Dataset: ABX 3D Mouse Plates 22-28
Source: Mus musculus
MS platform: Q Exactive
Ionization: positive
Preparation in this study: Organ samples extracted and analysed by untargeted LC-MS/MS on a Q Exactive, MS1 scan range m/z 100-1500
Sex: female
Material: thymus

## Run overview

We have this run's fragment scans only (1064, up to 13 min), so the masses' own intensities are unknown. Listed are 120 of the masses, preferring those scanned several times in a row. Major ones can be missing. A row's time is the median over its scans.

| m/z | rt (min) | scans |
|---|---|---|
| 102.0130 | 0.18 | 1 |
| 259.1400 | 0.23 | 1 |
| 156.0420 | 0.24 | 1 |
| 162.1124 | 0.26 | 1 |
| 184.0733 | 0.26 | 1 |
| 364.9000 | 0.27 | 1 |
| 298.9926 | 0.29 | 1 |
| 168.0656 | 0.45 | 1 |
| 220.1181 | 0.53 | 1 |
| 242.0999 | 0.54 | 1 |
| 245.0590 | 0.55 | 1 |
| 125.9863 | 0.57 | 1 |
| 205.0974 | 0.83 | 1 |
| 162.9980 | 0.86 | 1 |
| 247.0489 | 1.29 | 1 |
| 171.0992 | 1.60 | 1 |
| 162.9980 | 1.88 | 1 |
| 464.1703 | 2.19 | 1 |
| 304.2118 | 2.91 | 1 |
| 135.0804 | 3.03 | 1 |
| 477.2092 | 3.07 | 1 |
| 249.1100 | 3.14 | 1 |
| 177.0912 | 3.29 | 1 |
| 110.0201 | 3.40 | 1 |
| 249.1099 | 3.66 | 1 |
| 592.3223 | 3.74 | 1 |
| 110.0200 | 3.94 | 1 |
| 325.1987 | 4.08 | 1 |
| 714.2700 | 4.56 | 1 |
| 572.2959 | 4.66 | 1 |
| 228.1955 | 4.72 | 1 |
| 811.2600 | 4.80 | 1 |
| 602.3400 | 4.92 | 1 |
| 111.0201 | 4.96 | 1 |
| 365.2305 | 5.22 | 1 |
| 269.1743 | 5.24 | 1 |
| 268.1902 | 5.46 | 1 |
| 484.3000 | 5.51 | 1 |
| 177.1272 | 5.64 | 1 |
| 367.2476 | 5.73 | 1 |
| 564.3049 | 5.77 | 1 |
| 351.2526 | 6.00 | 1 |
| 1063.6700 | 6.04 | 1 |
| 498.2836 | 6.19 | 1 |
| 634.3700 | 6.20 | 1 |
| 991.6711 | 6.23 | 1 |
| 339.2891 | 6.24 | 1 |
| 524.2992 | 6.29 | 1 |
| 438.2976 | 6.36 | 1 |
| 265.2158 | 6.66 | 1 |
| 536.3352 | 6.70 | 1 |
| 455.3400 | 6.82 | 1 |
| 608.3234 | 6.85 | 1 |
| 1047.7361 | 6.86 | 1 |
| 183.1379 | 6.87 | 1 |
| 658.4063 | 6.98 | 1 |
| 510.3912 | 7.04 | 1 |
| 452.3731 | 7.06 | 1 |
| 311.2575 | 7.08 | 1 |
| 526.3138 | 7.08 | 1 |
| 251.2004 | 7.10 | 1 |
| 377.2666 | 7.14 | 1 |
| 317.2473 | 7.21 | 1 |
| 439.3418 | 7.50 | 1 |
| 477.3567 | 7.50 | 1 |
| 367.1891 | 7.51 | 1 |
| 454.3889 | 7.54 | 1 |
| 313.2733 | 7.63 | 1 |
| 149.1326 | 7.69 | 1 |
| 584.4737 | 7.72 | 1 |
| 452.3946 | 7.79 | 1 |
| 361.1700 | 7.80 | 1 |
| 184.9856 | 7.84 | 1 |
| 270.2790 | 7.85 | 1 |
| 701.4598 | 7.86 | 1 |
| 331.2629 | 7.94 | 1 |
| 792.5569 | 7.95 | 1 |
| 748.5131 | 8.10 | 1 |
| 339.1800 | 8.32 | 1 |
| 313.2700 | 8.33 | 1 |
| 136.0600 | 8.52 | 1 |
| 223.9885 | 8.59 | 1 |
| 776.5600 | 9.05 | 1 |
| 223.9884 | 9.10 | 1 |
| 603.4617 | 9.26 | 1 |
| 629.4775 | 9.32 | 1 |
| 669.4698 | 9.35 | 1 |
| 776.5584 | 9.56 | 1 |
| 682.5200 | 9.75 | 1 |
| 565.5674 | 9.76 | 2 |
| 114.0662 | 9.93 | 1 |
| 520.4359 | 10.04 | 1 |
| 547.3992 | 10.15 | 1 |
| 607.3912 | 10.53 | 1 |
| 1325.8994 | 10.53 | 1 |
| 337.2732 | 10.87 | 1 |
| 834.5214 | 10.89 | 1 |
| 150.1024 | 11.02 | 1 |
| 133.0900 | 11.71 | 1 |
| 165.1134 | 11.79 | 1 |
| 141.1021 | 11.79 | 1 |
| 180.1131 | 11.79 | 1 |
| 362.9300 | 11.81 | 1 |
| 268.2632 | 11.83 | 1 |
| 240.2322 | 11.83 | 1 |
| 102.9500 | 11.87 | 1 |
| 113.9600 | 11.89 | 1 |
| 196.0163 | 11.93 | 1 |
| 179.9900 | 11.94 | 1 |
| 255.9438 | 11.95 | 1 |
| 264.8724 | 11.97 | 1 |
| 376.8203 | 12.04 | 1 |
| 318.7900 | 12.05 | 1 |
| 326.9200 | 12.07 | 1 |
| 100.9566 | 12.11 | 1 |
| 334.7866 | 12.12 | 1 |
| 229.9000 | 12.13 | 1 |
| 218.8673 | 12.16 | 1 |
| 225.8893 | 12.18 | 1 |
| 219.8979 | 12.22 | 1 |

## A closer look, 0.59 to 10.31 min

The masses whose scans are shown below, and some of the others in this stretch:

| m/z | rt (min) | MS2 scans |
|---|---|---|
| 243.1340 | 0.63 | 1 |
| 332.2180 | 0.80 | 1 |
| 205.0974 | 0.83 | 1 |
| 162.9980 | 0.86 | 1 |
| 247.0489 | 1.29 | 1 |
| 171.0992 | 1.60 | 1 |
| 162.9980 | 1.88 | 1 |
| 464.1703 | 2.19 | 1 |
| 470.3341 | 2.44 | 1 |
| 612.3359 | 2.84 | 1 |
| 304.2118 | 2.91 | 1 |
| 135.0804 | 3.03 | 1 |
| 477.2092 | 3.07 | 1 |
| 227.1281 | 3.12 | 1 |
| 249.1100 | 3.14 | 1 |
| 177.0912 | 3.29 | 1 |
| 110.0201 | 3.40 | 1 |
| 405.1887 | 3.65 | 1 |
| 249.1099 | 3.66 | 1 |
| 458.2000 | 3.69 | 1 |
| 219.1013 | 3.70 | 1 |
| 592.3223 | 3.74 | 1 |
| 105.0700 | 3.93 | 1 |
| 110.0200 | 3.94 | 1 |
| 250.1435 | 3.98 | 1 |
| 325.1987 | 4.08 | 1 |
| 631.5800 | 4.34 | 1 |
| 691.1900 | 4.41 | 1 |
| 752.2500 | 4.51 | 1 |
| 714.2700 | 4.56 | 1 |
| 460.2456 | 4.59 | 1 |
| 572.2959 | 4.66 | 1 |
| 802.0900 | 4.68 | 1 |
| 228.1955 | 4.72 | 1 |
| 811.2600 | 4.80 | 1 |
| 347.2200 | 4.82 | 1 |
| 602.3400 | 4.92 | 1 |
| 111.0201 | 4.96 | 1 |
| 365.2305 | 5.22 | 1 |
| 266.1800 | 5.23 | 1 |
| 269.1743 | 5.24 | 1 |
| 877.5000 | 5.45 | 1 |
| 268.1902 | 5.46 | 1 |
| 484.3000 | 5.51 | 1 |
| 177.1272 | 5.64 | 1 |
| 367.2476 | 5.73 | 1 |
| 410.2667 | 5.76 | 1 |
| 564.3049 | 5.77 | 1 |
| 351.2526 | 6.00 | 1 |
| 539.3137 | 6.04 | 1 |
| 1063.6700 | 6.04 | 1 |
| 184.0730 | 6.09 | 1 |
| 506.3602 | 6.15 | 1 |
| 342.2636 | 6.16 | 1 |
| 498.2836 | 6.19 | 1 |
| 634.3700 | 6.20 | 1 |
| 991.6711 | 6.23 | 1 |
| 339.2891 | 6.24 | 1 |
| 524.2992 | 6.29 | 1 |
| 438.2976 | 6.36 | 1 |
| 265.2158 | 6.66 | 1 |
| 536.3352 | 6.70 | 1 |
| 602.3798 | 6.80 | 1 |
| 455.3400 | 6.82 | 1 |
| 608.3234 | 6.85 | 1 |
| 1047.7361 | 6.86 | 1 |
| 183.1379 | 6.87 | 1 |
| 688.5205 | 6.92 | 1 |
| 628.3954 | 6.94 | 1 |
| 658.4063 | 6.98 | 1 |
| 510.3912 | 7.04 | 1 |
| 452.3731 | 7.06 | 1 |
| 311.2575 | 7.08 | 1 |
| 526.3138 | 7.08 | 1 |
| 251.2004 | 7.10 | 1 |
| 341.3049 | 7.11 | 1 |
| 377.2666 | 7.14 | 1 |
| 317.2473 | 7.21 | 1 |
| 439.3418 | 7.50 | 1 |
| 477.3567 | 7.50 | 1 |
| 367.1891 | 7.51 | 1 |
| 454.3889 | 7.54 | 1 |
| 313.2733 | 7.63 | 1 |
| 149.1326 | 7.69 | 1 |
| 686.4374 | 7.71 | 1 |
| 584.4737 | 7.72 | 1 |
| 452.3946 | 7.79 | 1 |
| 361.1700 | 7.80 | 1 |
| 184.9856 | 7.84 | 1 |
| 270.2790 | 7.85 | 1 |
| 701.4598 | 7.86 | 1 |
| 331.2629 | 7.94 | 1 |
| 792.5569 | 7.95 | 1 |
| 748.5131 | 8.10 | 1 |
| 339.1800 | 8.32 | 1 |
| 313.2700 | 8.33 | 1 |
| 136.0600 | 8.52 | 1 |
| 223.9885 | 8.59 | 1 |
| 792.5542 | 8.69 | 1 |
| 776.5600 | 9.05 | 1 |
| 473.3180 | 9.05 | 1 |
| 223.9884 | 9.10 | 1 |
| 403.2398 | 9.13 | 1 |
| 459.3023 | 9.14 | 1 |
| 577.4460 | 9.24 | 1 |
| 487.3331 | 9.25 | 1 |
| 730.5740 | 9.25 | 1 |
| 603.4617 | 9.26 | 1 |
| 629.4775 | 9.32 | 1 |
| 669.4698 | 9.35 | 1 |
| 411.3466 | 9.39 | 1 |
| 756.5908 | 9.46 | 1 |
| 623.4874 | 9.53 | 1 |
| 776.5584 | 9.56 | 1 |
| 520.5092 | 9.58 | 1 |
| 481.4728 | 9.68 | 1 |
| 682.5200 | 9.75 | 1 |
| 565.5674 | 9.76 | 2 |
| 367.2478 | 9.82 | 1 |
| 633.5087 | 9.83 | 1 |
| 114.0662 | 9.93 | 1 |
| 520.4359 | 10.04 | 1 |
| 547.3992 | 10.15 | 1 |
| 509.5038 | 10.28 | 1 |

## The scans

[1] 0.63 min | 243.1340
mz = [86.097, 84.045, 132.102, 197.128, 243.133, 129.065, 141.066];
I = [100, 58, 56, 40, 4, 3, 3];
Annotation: The ion is C11H19N2O4+. Confidence 1.00. Class: Carboxylic acids and derivatives.
Peaks:
- 84.045: C4H6NO+
- 86.097: C5H12N+
- 132.102: C6H14NO2+
- 197.128: C10H17N2O2+
- 243.133: precursor

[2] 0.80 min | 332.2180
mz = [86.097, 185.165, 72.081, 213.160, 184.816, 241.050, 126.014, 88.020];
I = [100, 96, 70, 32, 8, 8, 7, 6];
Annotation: Likely formula C15H29N3O5 ([M+H]+, ion C15H30N3O5+). Confidence 0.96.
Peaks:
- 72.081: C4H10N+
- 86.097: C5H12N+
- 185.165: C10H21N2O+
- 213.160: C11H21N2O2+
Ranked candidates for C15H29N3O5 [M+H]+:
- Leu-Val-Thr, CC(C)CC(N)C(=O)NC(C(=O)NC(C(=O)O)C(C)O)C(C)C: 0.09
- Ile-Val-Thr, CCC(C)C(N)C(=O)NC(C(=O)NC(C(=O)O)C(C)O)C(C)C: 0.03
- other: 0.88

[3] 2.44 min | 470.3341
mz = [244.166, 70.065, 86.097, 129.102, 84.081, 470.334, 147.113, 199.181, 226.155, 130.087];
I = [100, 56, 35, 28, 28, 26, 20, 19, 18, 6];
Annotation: Likely formula C23H43N5O5 ([M+H]+, ion C23H44N5O5+). Confidence 0.98. Class: Polypeptides.
Peaks:
- 70.065: C4H8N+
- 84.081: C5H10N+
- 86.097: C5H12N+
- 129.102: C6H13N2O+
- 130.087: C6H12NO2+
- 147.113: C6H15N2O2+
- 199.181: C11H23N2O+
- 226.155: C11H20N3O2+
- 244.166: C11H22N3O3+
- 470.334: precursor

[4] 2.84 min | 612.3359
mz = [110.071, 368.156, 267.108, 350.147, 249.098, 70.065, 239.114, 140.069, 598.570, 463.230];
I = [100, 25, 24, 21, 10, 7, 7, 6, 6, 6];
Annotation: By mass alone: 110.071 C5H8N3+, 70.065 C4H8N+. Possible markers: 110.071 (histidine immonium). Formula: undetermined. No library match.

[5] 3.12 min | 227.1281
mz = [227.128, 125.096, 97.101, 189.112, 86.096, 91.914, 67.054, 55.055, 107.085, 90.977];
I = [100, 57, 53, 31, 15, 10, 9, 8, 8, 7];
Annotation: By mass alone: 125.096 C8H13O+, 107.085 C8H11+, 97.101 C7H13+, 86.096 C5H12N+, 67.054 C5H7+, 55.055 C4H7+. Possible markers: 86.096 (leucine or isoleucine immonium). Formula: undetermined. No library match.

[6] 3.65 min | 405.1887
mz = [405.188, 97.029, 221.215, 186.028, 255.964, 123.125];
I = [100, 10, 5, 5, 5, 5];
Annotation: Tentative composition C20H30NaO7+.

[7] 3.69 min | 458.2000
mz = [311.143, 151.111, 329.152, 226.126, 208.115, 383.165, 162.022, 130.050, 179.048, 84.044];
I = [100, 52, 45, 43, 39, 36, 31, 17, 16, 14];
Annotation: By mass alone: 130.050 C5H8NO3+, 84.044 C4H6NO+. Formula: undetermined. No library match.

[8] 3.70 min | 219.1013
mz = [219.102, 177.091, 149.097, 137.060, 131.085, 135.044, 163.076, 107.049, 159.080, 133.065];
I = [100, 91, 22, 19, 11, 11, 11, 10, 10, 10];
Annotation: The ion is C13H15O3+. Confidence 1.00.
Peaks:
- 107.049: C7H7O+
- 131.085: C10H11+
- 133.065: C9H9O+
- 135.044: C8H7O2+
- 137.060: C8H9O2+
- 149.097: C10H13O+
- 159.080: C11H11O+
- 163.076: C10H11O2+
- 177.091: C11H13O2+
- 219.102: precursor

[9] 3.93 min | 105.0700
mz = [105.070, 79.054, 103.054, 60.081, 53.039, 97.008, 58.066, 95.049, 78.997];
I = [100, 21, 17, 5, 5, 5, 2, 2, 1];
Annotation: The ion is C8H9+.

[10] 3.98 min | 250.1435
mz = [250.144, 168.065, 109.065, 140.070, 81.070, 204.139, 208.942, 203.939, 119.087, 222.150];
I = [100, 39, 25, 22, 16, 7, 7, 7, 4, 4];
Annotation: The ion is C14H20NO3+. Confidence 1.00.
Peaks:
- 81.070: C6H9+
- 109.065: C7H9O+
- 119.087: C9H11+
- 140.070: C7H10NO2+
- 168.065: C8H10NO3+
- 204.139: C13H18NO+
- 250.144: precursor

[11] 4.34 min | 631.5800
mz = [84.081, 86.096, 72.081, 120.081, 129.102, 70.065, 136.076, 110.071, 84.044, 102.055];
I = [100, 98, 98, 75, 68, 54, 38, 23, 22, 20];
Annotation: By mass alone: 136.076 C8H10NO+, 129.102 C6H13N2O+, 120.081 C8H10N+, 110.071 C5H8N3+, 102.055 C4H8NO2+, 86.096 C5H12N+, 84.081 C5H10N+, 84.044 C4H6NO+, 72.081 C4H10N+, 70.065 C4H8N+. Possible markers: 136.076 (tyrosine immonium), 120.081 (phenylalanine immonium), 110.071 (histidine immonium). Ranked ion formulas (unconfirmed): C37H79N2O3S+, score 0.19. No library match.

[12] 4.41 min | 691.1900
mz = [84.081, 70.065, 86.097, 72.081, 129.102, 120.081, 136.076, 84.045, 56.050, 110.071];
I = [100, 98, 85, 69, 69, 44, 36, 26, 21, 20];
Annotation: By mass alone: 136.076 C8H10NO+, 129.102 C6H13N2O+, 120.081 C8H10N+, 110.071 C5H8N3+, 86.097 C5H12N+, 84.081 C5H10N+, 84.045 C4H6NO+, 72.081 C4H10N+, 70.065 C4H8N+, 56.050 C3H6N+. Possible markers: 136.076 (tyrosine immonium), 120.081 (phenylalanine immonium), 110.071 (histidine immonium). Ranked ion formulas (unconfirmed): C21H35N6O20+, score 0.28. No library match.

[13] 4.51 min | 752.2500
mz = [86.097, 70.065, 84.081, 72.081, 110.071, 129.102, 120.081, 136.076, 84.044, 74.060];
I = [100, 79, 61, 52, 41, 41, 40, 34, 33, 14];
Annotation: By mass alone: 136.076 C8H10NO+, 129.102 C6H13N2O+, 120.081 C8H10N+, 110.071 C5H8N3+, 86.097 C5H12N+, 84.081 C5H10N+, 84.044 C4H6NO+, 74.060 C3H8NO+, 72.081 C4H10N+, 70.065 C4H8N+. Possible markers: 136.076 (tyrosine immonium), 120.081 (phenylalanine immonium), 110.071 (histidine immonium). Formula: undetermined. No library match.

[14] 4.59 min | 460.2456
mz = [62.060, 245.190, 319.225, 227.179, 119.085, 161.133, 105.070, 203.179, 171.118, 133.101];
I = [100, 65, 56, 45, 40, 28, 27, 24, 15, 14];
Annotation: LPE 17:4, C22H38NO7P, [M+H]+; lysophosphatidylethanolamine by its class-specific fragments.
Peaks:
- 62.060: C2H8NO+
- 105.070: C8H9+
- 119.085: C9H11+
- 133.101: C10H13+
- 161.133: C12H17+
- 171.118: C13H15+
- 203.179: C15H23+
- 227.179: C17H23+
- 245.190: C17H25O+

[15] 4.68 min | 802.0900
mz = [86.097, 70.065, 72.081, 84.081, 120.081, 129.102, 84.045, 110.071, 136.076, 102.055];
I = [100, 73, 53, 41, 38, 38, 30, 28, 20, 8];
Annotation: By mass alone: 136.076 C8H10NO+, 129.102 C6H13N2O+, 120.081 C8H10N+, 110.071 C5H8N3+, 102.055 C4H8NO2+, 86.097 C5H12N+, 84.081 C5H10N+, 84.045 C4H6NO+, 72.081 C4H10N+, 70.065 C4H8N+. Possible markers: 136.076 (tyrosine immonium), 120.081 (phenylalanine immonium), 110.071 (histidine immonium). Formula: undetermined. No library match.

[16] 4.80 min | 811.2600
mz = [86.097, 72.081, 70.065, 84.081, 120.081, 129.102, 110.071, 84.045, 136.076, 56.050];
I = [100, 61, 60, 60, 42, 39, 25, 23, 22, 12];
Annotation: By mass alone: 136.076 C8H10NO+, 120.081 C8H10N+, 110.071 C5H8N3+, 86.097 C5H12N+, 84.081 C5H10N+, 84.045 C4H6NO+, 72.081 C4H10N+, 70.065 C4H8N+, 56.050 C3H6N+. Possible markers: 136.076 (tyrosine immonium), 120.081 (phenylalanine immonium), 110.071 (histidine immonium). Formula: undetermined. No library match.

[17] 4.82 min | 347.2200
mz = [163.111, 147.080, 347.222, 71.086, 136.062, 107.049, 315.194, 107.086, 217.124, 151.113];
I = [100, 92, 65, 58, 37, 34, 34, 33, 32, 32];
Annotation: Tentative composition C21H31O4+. A better scan would help confirm this. Confidence 0.63.
Peaks:
- 71.086: C5H11+
- 107.049: C7H7O+
- 107.086: C8H11+
- 147.080: C10H11O+
- 151.113: C10H15O+
- 163.111: C11H15O+
- 347.222: precursor

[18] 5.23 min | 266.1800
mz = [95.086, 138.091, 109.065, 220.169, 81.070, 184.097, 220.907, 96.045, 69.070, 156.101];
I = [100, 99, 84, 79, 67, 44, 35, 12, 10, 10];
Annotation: Formula: undetermined. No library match.

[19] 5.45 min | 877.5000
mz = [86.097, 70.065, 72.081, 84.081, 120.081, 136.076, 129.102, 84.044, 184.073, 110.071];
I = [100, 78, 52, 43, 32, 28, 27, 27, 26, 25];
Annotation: By mass alone: 136.076 C8H10NO+, 129.102 C6H13N2O+, 120.081 C8H10N+, 110.071 C5H8N3+, 86.097 C5H12N+, 84.081 C5H10N+, 84.044 C4H6NO+, 72.081 C4H10N+, 70.065 C4H8N+. Possible markers: 136.076 (tyrosine immonium), 120.081 (phenylalanine immonium), 110.071 (histidine immonium). Formula: undetermined. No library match.

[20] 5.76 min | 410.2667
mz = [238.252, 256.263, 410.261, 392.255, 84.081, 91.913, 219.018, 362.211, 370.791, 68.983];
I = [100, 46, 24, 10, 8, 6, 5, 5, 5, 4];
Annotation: Lipid LPE O-14:1 (C19H40NO6P, [M+H]+); chains and positions are not fixed. Confidence 0.90.
Peaks:
- 84.081: C5H10N+
- 238.252: C16H32N+
- 256.263: C16H34NO+
- 362.211: C17H33NO5P+
- 392.255: C19H39NO5P+

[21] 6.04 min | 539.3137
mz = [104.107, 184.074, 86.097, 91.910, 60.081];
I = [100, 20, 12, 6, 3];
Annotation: By mass alone: 104.107 C5H14NO+, 86.097 C5H12N+. Possible markers: 104.107 (choline). Ranked ion formulas (unconfirmed): C28H47N2O6S+, score 0.09. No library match.

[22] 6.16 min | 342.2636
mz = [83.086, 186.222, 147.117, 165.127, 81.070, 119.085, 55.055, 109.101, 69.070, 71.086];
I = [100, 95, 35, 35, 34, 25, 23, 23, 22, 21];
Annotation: The ion is C19H36NO4+. Confidence 0.93.
Peaks:
- 55.055: C4H7+
- 69.070: C5H9+
- 71.086: C5H11+
- 81.070: C6H9+
- 83.086: C6H11+
- 109.101: C8H13+
- 119.085: C9H11+
- 147.117: C11H15+
- 165.127: C11H17O+
- 186.222: C12H28N+

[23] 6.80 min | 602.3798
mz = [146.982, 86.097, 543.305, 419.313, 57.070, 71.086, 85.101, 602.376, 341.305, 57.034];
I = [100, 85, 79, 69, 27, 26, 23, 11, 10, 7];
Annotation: Lipid PC 21:0 (C29H58NO8P, [M+Na]+); chains and positions are not fixed. Confidence 0.94.
Peaks:
- 57.034: C3H5O+
- 57.070: C4H9+
- 71.086: C5H11+
- 85.101: C6H13+
- 86.097: C5H12N+
- 146.982: C2H5NaO4P+
- 341.305: C21H41O3+
- 419.313: C24H44NaO4+
- 543.305: C26H49NaO8P+
- 602.376: precursor

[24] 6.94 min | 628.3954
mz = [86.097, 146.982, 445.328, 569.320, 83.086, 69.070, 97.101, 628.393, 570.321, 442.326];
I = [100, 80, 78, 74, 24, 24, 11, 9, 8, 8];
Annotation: Likely formula C31H60NO8P ([M+Na]+, ion C31H60NNaO8P+). Confidence 0.96. Class: Glycerophospholipids.
Peaks:
- 69.070: C5H9+
- 83.086: C6H11+
- 86.097: C5H12N+
- 97.101: C7H13+
- 146.982: C2H5NaO4P+
- 445.328: C26H46NaO4+
- 569.320: C28H51NaO8P+
- 628.393: precursor

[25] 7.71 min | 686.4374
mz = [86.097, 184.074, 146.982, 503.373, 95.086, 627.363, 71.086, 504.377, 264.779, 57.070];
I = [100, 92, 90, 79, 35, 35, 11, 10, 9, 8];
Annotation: The ion is C34H66NNaO9P+. Confidence 0.93. Class: Glycerophospholipids.
Peaks:
- 57.070: C4H9+
- 71.086: C5H11+
- 86.097: C5H12N+
- 95.086: C7H11+
- 146.982: C2H5NaO4P+
- 627.363: C31H57NaO9P+

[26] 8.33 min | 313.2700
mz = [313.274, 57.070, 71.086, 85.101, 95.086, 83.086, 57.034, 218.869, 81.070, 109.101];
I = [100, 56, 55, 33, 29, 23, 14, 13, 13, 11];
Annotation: By mass alone: 109.101 C8H13+, 95.086 C7H11+, 85.101 C6H13+, 83.086 C6H11+, 81.070 C6H9+, 71.086 C5H11+, 57.070 C4H9+, 57.034 C3H5O+. Formula: undetermined. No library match.

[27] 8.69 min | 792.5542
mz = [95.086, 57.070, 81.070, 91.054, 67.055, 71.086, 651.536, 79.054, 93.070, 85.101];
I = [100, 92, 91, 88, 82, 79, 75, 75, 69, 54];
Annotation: The ion is C45H79NO8P+. Confidence 0.99. Class: Glycerophospholipids.
Peaks:
- 57.070: C4H9+
- 67.055: C5H7+
- 71.086: C5H11+
- 79.054: C6H7+
- 81.070: C6H9+
- 85.101: C6H13+
- 91.054: C7H7+
- 93.070: C7H9+
- 95.086: C7H11+
- 651.536: C43H71O4+

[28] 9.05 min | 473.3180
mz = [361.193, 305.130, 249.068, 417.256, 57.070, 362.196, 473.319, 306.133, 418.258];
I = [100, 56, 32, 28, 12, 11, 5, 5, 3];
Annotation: Likely formula C29H45O3P ([M+H]+, ion C29H46O3P+). Confidence 0.94. Class: Benzene and substituted derivatives.
Peaks:
- 57.070: C4H9+
- 249.068: C13H14O3P+
- 305.130: C17H22O3P+
- 361.193: C21H30O3P+
- 417.256: C25H38O3P+
- 473.319: precursor
Ranked candidates for C29H45O3P [M+H]+:
- CC(C)(C)c1ccc(OP(C)(=O)Oc2ccc(C(C)(C)C)cc2C(C)(C)C)c(C(C)(C)C)c1: 0.25
- bis(2,4-ditert-butylphenyl) methyl phosphite, COP(Oc1ccc(C(C)(C)C)cc1C(C)(C)C)Oc1ccc(C(C)(C)C)cc1C(C)(C)C: 0.14
- Cc1cc(C(C)(C)C)c(OP(O)Oc2ccc(C(C)(C)C)cc2C(C)(C)C)c(C(C)(C)C)c1: 0.11
- other: 0.50

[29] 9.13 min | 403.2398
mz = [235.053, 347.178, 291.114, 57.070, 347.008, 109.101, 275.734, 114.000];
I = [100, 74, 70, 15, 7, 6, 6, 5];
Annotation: Likely formula C24H35O3P ([M+H]+, ion C24H36O3P+). Confidence 0.97. Class: Benzene and substituted derivatives.
Peaks:
- 57.070: C4H9+
- 109.101: C8H13+
- 235.053: C12H12O3P+
- 291.114: C16H20O3P+
- 347.178: C20H28O3P+
Ranked candidates for C24H35O3P [M+H]+:
- CC(C)(C)c1ccc(OP(O)Oc2ccc(C(C)(C)C)cc2C(C)(C)C)cc1: 0.12
- CC(C)(C)c1ccc(OP(O)Oc2ccccc2C(C)(C)C)c(C(C)(C)C)c1: 0.09
- CCCCOP(Oc1ccc(C(C)(C)C)cc1)Oc1ccc(C(C)(C)C)cc1 (in silico): 0.04
- other: 0.75

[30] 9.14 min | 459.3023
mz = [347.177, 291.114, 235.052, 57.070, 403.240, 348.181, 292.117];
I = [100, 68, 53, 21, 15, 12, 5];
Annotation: Likely formula C28H43O3P ([M+H]+, ion C28H44O3P+). Confidence 0.91. Class: Benzene and substituted derivatives.
Peaks:
- 57.070: C4H9+
- 235.052: C12H12O3P+
- 291.114: C16H20O3P+
- 347.177: C20H28O3P+
- 403.240: C24H36O3P+
Ranked candidates for C28H43O3P [M+H]+:
- bis(2,4-ditert-butylphenyl) hydrogen phosphite, CC(C)(C)c1ccc(OP(O)Oc2ccc(C(C)(C)C)cc2C(C)(C)C)c(C(C)(C)C)c1: 0.49
- bis(3,5-ditert-butylphenyl) hydrogen phosphite, CC(C)(C)c1cc(OP(O)Oc2cc(C(C)(C)C)cc(C(C)(C)C)c2)cc(C(C)(C)C)c1: 0.03
- bis(3,4-ditert-butylphenyl) hydrogen phosphite, CC(C)(C)c1ccc(OP(O)Oc2ccc(C(C)(C)C)c(C(C)(C)C)c2)cc1C(C)(C)C: 0.03
- other: 0.45

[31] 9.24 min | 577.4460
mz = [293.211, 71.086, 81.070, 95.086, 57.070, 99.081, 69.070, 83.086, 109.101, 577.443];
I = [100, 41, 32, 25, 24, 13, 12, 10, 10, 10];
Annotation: Tentative composition C35H61O6+. Confidence 0.81.
Peaks:
- 57.070: C4H9+
- 69.070: C5H9+
- 71.086: C5H11+
- 81.070: C6H9+
- 83.086: C6H11+
- 95.086: C7H11+
- 99.081: C6H11O+
- 109.101: C8H13+
- 293.211: C18H29O3+
- 577.443: precursor

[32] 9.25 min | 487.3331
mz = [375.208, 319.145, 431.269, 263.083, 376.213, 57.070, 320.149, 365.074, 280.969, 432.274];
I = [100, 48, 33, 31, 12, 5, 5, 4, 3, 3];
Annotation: Likely formula C30H47O3P ([M+H]+, ion C30H48O3P+). Confidence 0.97. Class: Benzene and substituted derivatives.
Peaks:
- 57.070: C4H9+
- 263.083: C14H16O3P+
- 319.145: C18H24O3P+
- 375.208: C22H32O3P+
Ranked candidates for C30H47O3P [M+H]+:
- CCP(=O)(Oc1ccc(C(C)(C)C)cc1C(C)(C)C)Oc1ccc(C(C)(C)C)cc1C(C)(C)C (in silico): 0.08
- bis(2,4-ditert-butyl-6-methylphenyl) hydrogen phosphite, Cc1cc(C(C)(C)C)cc(C(C)(C)C)c1OP(O)Oc1c(C)cc(C(C)(C)C)cc1C(C)(C)C: 0.06
- bis(2,4-ditert-butylphenyl) ethyl phosphite, CCOP(Oc1ccc(C(C)(C)C)cc1C(C)(C)C)Oc1ccc(C(C)(C)C)cc1C(C)(C)C: 0.04
- bis(2,6-ditert-butyl-4-methylphenyl) hydrogen phosphite, Cc1cc(C(C)(C)C)c(OP(O)Oc2c(C(C)(C)C)cc(C)cc2C(C)(C)C)c(C(C)(C)C)c1: 0.04
- other: 0.78

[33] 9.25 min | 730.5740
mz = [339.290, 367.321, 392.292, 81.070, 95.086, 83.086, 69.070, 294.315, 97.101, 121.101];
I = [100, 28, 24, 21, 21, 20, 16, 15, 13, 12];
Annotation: The ion is C41H81NO7P+. Confidence 1.00. Class: Glycerophospholipids.
Peaks:
- 69.070: C5H9+
- 81.070: C6H9+
- 83.086: C6H11+
- 95.086: C7H11+
- 97.101: C7H13+
- 121.101: C9H13+
- 294.315: C20H40N+
- 339.290: C21H39O3+
- 367.321: C23H43O3+
- 392.292: C20H43NO4P+

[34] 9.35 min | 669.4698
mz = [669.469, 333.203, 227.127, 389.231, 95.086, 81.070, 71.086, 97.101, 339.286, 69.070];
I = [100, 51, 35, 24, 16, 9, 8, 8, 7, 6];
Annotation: Tentative composition C39H66NaO7+. The call may need more than this one scan. Confidence 0.50.
Peaks:
- 69.070: C5H9+
- 71.086: C5H11+
- 81.070: C6H9+
- 95.086: C7H11+
- 97.101: C7H13+
- 227.127: C12H19O4+
- 333.203: C18H30NaO4+
- 339.286: C19H40NaO3+
- 669.469: precursor

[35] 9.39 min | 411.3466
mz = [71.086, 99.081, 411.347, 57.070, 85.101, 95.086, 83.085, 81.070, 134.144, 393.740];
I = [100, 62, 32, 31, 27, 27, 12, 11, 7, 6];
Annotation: Likely formula C25H48O5 ([M+H-H2O]+, ion C25H47O4+). Confidence 0.95. Class: Glycerolipids.
Peaks:
- 57.070: C4H9+
- 71.086: C5H11+
- 81.070: C6H9+
- 83.085: C6H11+
- 85.101: C6H13+
- 95.086: C7H11+
- 99.081: C6H11O+
- 411.347: precursor

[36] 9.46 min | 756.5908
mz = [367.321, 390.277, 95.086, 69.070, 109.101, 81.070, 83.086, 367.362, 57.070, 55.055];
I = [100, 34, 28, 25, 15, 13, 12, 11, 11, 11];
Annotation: Likely formula C43H82NO7P ([M+H]+, ion C43H83NO7P+). Confidence 1.00. Class: Glycerophospholipids.
Peaks:
- 55.055: C4H7+
- 57.070: C4H9+
- 69.070: C5H9+
- 81.070: C6H9+
- 83.086: C6H11+
- 95.086: C7H11+
- 109.101: C8H13+
- 367.321: C23H43O3+
- 390.277: C20H41NO4P+

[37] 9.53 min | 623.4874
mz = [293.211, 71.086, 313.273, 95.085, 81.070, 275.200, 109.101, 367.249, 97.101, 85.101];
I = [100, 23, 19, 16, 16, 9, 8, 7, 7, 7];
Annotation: The ion is C37H67O7+. Confidence 0.92. Class: Fatty Acyls.
Peaks:
- 71.086: C5H11+
- 81.070: C6H9+
- 85.101: C6H13+
- 95.085: C7H11+
- 97.101: C7H13+
- 109.101: C8H13+
- 275.200: C18H27O2+
- 293.211: C18H29O3+
- 313.273: C19H37O3+
- 367.249: C21H35O5+

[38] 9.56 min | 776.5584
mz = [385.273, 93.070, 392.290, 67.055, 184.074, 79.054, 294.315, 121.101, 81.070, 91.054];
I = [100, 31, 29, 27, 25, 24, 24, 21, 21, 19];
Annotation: The ion is C45H79NO7P+. Confidence 0.99. Class: Glycerophospholipids.
Peaks:
- 67.055: C5H7+
- 79.054: C6H7+
- 81.070: C6H9+
- 91.054: C7H7+
- 93.070: C7H9+
- 121.101: C9H13+
- 184.074: C5H15NO4P+
- 294.315: C20H40N+
- 385.273: C25H37O3+

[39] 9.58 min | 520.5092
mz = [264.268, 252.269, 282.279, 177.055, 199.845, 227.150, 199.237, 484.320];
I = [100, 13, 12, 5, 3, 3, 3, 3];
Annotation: ceramide; Cer 18:1;O2/16:0; C34H67NO3; [M+H-H2O]+. Double-bond positions are not determined.
Peaks:
- 252.269: C17H34N+
- 264.268: C18H34N+
- 282.279: C18H36NO+

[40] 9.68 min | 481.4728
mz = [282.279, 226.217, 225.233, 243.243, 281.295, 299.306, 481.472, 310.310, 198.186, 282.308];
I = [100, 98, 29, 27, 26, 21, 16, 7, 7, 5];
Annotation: Likely formula C30H60N2O2 ([M+H]+, ion C30H61N2O2+). Confidence 0.97.
Peaks:
- 198.186: C12H24NO+
- 225.233: C14H29N2+
- 226.217: C14H28NO+
- 243.243: C14H31N2O+
- 281.295: C18H37N2+
- 282.279: C18H36NO+
- 299.306: C18H39N2O+
- 310.310: C20H40NO+
- 481.472: precursor
Ranked candidates for C30H60N2O2 [M+H]+:
- CCCCCCCCCCCCCCCC(=O)NCCNC(=O)CCCCCCCCCCC (in silico): 0.18
- other: 0.82

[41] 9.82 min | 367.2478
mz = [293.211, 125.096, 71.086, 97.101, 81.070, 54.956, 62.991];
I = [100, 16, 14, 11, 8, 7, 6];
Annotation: Precursor ion composition C21H35O5+; no structure assigned.
Peaks:
- 71.086: C5H11+
- 81.070: C6H9+
- 97.101: C7H13+
- 125.096: C8H13O+
- 293.211: C18H29O3+

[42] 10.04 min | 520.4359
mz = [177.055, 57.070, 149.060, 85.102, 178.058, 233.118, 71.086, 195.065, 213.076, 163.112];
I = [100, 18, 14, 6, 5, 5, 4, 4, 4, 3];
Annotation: Likely formula C32H54O4 ([M+NH4]+, ion C32H58NO4+). Confidence 0.97.
Peaks:
- 57.070: C4H9+
- 71.086: C5H11+
- 85.102: C6H13+
- 149.060: C9H9O2+
- 177.055: C10H9O3+
- 233.118: C14H17O3+

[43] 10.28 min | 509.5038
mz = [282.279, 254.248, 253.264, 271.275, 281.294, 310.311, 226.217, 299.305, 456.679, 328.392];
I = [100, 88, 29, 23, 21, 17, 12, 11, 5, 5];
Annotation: Likely formula C32H64N2O2 ([M+H]+, ion C32H65N2O2+). Confidence 0.93. Class: Fatty Acyls.
Peaks:
- 226.217: C14H28NO+
- 253.264: C16H33N2+
- 254.248: C16H32NO+
- 271.275: C16H35N2O+
- 281.294: C18H37N2+
- 282.279: C18H36NO+
- 299.305: C18H39N2O+
- 310.311: C20H40NO+
Ranked candidates for C32H64N2O2 [M+H]+:
- N-[2-(tetradecanoylamino)ethyl]hexadecanamide, CCCCCCCCCCCCCCCC(=O)NCCNC(=O)CCCCCCCCCCCCC: 0.50
- other: 0.50

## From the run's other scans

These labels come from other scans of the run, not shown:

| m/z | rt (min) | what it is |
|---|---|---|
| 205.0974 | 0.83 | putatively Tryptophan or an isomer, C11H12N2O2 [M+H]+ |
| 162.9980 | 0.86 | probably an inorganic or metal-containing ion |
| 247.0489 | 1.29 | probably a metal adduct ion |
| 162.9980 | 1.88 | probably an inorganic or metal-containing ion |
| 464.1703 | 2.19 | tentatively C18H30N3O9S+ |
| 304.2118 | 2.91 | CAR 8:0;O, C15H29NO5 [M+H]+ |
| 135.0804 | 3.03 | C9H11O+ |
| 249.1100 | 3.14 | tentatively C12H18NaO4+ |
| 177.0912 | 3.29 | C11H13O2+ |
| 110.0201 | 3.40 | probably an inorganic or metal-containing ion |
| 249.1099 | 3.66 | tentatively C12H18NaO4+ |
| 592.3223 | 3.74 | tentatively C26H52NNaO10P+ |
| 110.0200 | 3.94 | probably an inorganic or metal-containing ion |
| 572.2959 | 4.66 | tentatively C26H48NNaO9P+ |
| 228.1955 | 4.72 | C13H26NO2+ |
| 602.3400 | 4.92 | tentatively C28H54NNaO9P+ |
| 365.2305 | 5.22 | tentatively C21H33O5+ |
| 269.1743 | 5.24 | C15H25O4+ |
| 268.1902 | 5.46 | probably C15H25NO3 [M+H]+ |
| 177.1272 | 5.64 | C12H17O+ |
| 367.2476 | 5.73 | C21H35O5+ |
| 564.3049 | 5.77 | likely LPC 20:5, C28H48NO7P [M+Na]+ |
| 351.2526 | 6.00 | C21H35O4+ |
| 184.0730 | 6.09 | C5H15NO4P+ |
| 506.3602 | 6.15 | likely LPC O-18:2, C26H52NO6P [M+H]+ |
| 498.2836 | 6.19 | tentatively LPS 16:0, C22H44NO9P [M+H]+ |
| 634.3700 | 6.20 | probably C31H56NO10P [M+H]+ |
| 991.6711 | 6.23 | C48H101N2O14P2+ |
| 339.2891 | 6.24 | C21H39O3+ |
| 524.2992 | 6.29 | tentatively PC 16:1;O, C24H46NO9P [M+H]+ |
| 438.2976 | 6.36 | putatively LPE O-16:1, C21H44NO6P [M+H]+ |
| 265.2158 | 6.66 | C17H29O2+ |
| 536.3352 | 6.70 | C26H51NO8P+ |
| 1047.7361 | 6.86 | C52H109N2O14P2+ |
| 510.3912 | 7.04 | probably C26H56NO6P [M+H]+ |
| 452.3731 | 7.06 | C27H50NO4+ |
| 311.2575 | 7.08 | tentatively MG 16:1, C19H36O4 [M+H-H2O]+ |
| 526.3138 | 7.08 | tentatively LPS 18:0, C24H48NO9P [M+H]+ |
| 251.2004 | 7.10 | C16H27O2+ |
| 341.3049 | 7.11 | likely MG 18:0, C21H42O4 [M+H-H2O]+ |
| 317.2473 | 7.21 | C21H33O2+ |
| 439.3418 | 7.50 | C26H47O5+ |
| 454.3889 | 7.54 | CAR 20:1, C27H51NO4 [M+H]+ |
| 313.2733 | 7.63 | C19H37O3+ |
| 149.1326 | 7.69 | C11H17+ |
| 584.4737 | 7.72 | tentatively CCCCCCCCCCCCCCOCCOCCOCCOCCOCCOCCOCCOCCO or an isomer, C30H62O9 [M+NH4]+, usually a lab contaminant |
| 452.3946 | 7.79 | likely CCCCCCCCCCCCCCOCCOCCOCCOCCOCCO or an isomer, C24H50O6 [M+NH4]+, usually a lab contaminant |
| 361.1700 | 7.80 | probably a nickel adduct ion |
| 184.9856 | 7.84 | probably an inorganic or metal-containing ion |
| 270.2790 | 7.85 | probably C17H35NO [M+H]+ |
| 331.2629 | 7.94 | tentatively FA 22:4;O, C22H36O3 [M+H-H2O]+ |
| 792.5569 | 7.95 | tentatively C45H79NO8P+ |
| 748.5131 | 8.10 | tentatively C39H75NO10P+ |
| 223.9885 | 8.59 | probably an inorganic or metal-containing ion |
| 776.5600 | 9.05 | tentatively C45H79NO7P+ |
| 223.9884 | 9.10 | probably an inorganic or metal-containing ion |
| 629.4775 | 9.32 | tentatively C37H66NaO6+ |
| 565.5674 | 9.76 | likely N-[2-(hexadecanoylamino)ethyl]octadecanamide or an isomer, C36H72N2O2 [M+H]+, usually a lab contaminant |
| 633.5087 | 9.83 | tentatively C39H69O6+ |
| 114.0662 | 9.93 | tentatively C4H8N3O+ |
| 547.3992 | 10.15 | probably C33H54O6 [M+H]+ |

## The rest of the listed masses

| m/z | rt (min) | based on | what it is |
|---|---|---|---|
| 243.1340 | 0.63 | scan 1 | C11H19N2O4+ |
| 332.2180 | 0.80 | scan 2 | probably C15H29N3O5 [M+H]+ |
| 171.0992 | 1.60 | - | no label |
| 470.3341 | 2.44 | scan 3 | probably C23H43N5O5 [M+H]+ |
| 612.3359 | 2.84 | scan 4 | no label |
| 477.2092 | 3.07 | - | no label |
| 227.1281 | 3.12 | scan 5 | no label |
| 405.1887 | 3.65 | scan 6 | tentatively C20H30NaO7+ |
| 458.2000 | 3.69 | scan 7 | no label |
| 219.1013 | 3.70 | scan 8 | C13H15O3+ |
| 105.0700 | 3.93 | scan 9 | probably C8H9+ |
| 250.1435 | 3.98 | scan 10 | C14H20NO3+ |
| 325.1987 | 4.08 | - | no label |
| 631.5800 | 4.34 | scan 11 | no label |
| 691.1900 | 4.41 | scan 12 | no label |
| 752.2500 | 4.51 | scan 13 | no label |
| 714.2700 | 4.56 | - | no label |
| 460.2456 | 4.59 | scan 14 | LPE 17:4, C22H38NO7P [M+H]+ |
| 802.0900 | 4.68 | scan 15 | no label |
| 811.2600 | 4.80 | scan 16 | no label |
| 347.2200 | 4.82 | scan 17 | tentatively C21H31O4+ |
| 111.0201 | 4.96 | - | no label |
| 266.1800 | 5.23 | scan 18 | no label |
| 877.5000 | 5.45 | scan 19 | no label |
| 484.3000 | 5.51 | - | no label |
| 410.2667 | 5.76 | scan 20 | LPE O-14:1, C19H40NO6P [M+H]+ |
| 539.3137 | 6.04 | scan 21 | no label |
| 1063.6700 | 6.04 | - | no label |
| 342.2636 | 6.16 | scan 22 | C19H36NO4+ |
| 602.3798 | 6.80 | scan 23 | PC 21:0, C29H58NO8P [M+Na]+ |
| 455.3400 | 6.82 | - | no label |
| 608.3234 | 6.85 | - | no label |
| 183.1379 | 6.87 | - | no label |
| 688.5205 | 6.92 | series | probably an ethoxylated polymer, one of a series with steps of C2H4O |
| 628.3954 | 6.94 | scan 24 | probably C31H60NO8P [M+Na]+ |
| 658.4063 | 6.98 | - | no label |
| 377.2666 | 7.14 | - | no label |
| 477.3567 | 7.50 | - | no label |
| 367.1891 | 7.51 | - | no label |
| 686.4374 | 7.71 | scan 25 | C34H66NNaO9P+ |
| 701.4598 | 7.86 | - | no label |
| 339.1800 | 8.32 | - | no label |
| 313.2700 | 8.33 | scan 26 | no label |
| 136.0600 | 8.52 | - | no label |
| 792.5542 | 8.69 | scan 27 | C45H79NO8P+ |
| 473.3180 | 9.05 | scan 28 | probably C29H45O3P [M+H]+ |
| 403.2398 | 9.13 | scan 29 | probably C24H35O3P [M+H]+ |
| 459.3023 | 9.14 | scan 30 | probably C28H43O3P [M+H]+ |
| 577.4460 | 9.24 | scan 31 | tentatively C35H61O6+ |
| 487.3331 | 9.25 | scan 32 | probably C30H47O3P [M+H]+ |
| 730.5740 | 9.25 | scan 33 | C41H81NO7P+ |
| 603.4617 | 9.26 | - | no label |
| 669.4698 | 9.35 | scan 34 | tentatively C39H66NaO7+ |
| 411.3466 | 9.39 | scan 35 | probably C25H48O5 [M+H-H2O]+ |
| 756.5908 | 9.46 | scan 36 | probably C43H82NO7P [M+H]+ |
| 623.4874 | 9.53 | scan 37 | C37H67O7+ |
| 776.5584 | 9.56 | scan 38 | C45H79NO7P+ |
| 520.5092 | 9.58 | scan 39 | Cer 18:1;O2/16:0, C34H67NO3 [M+H-H2O]+ |
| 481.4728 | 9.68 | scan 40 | probably C30H60N2O2 [M+H]+ |
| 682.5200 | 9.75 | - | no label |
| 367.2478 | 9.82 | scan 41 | C21H35O5+ |
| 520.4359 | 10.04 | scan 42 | probably C32H54O4 [M+NH4]+ |
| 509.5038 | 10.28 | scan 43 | probably C32H64N2O2 [M+H]+ |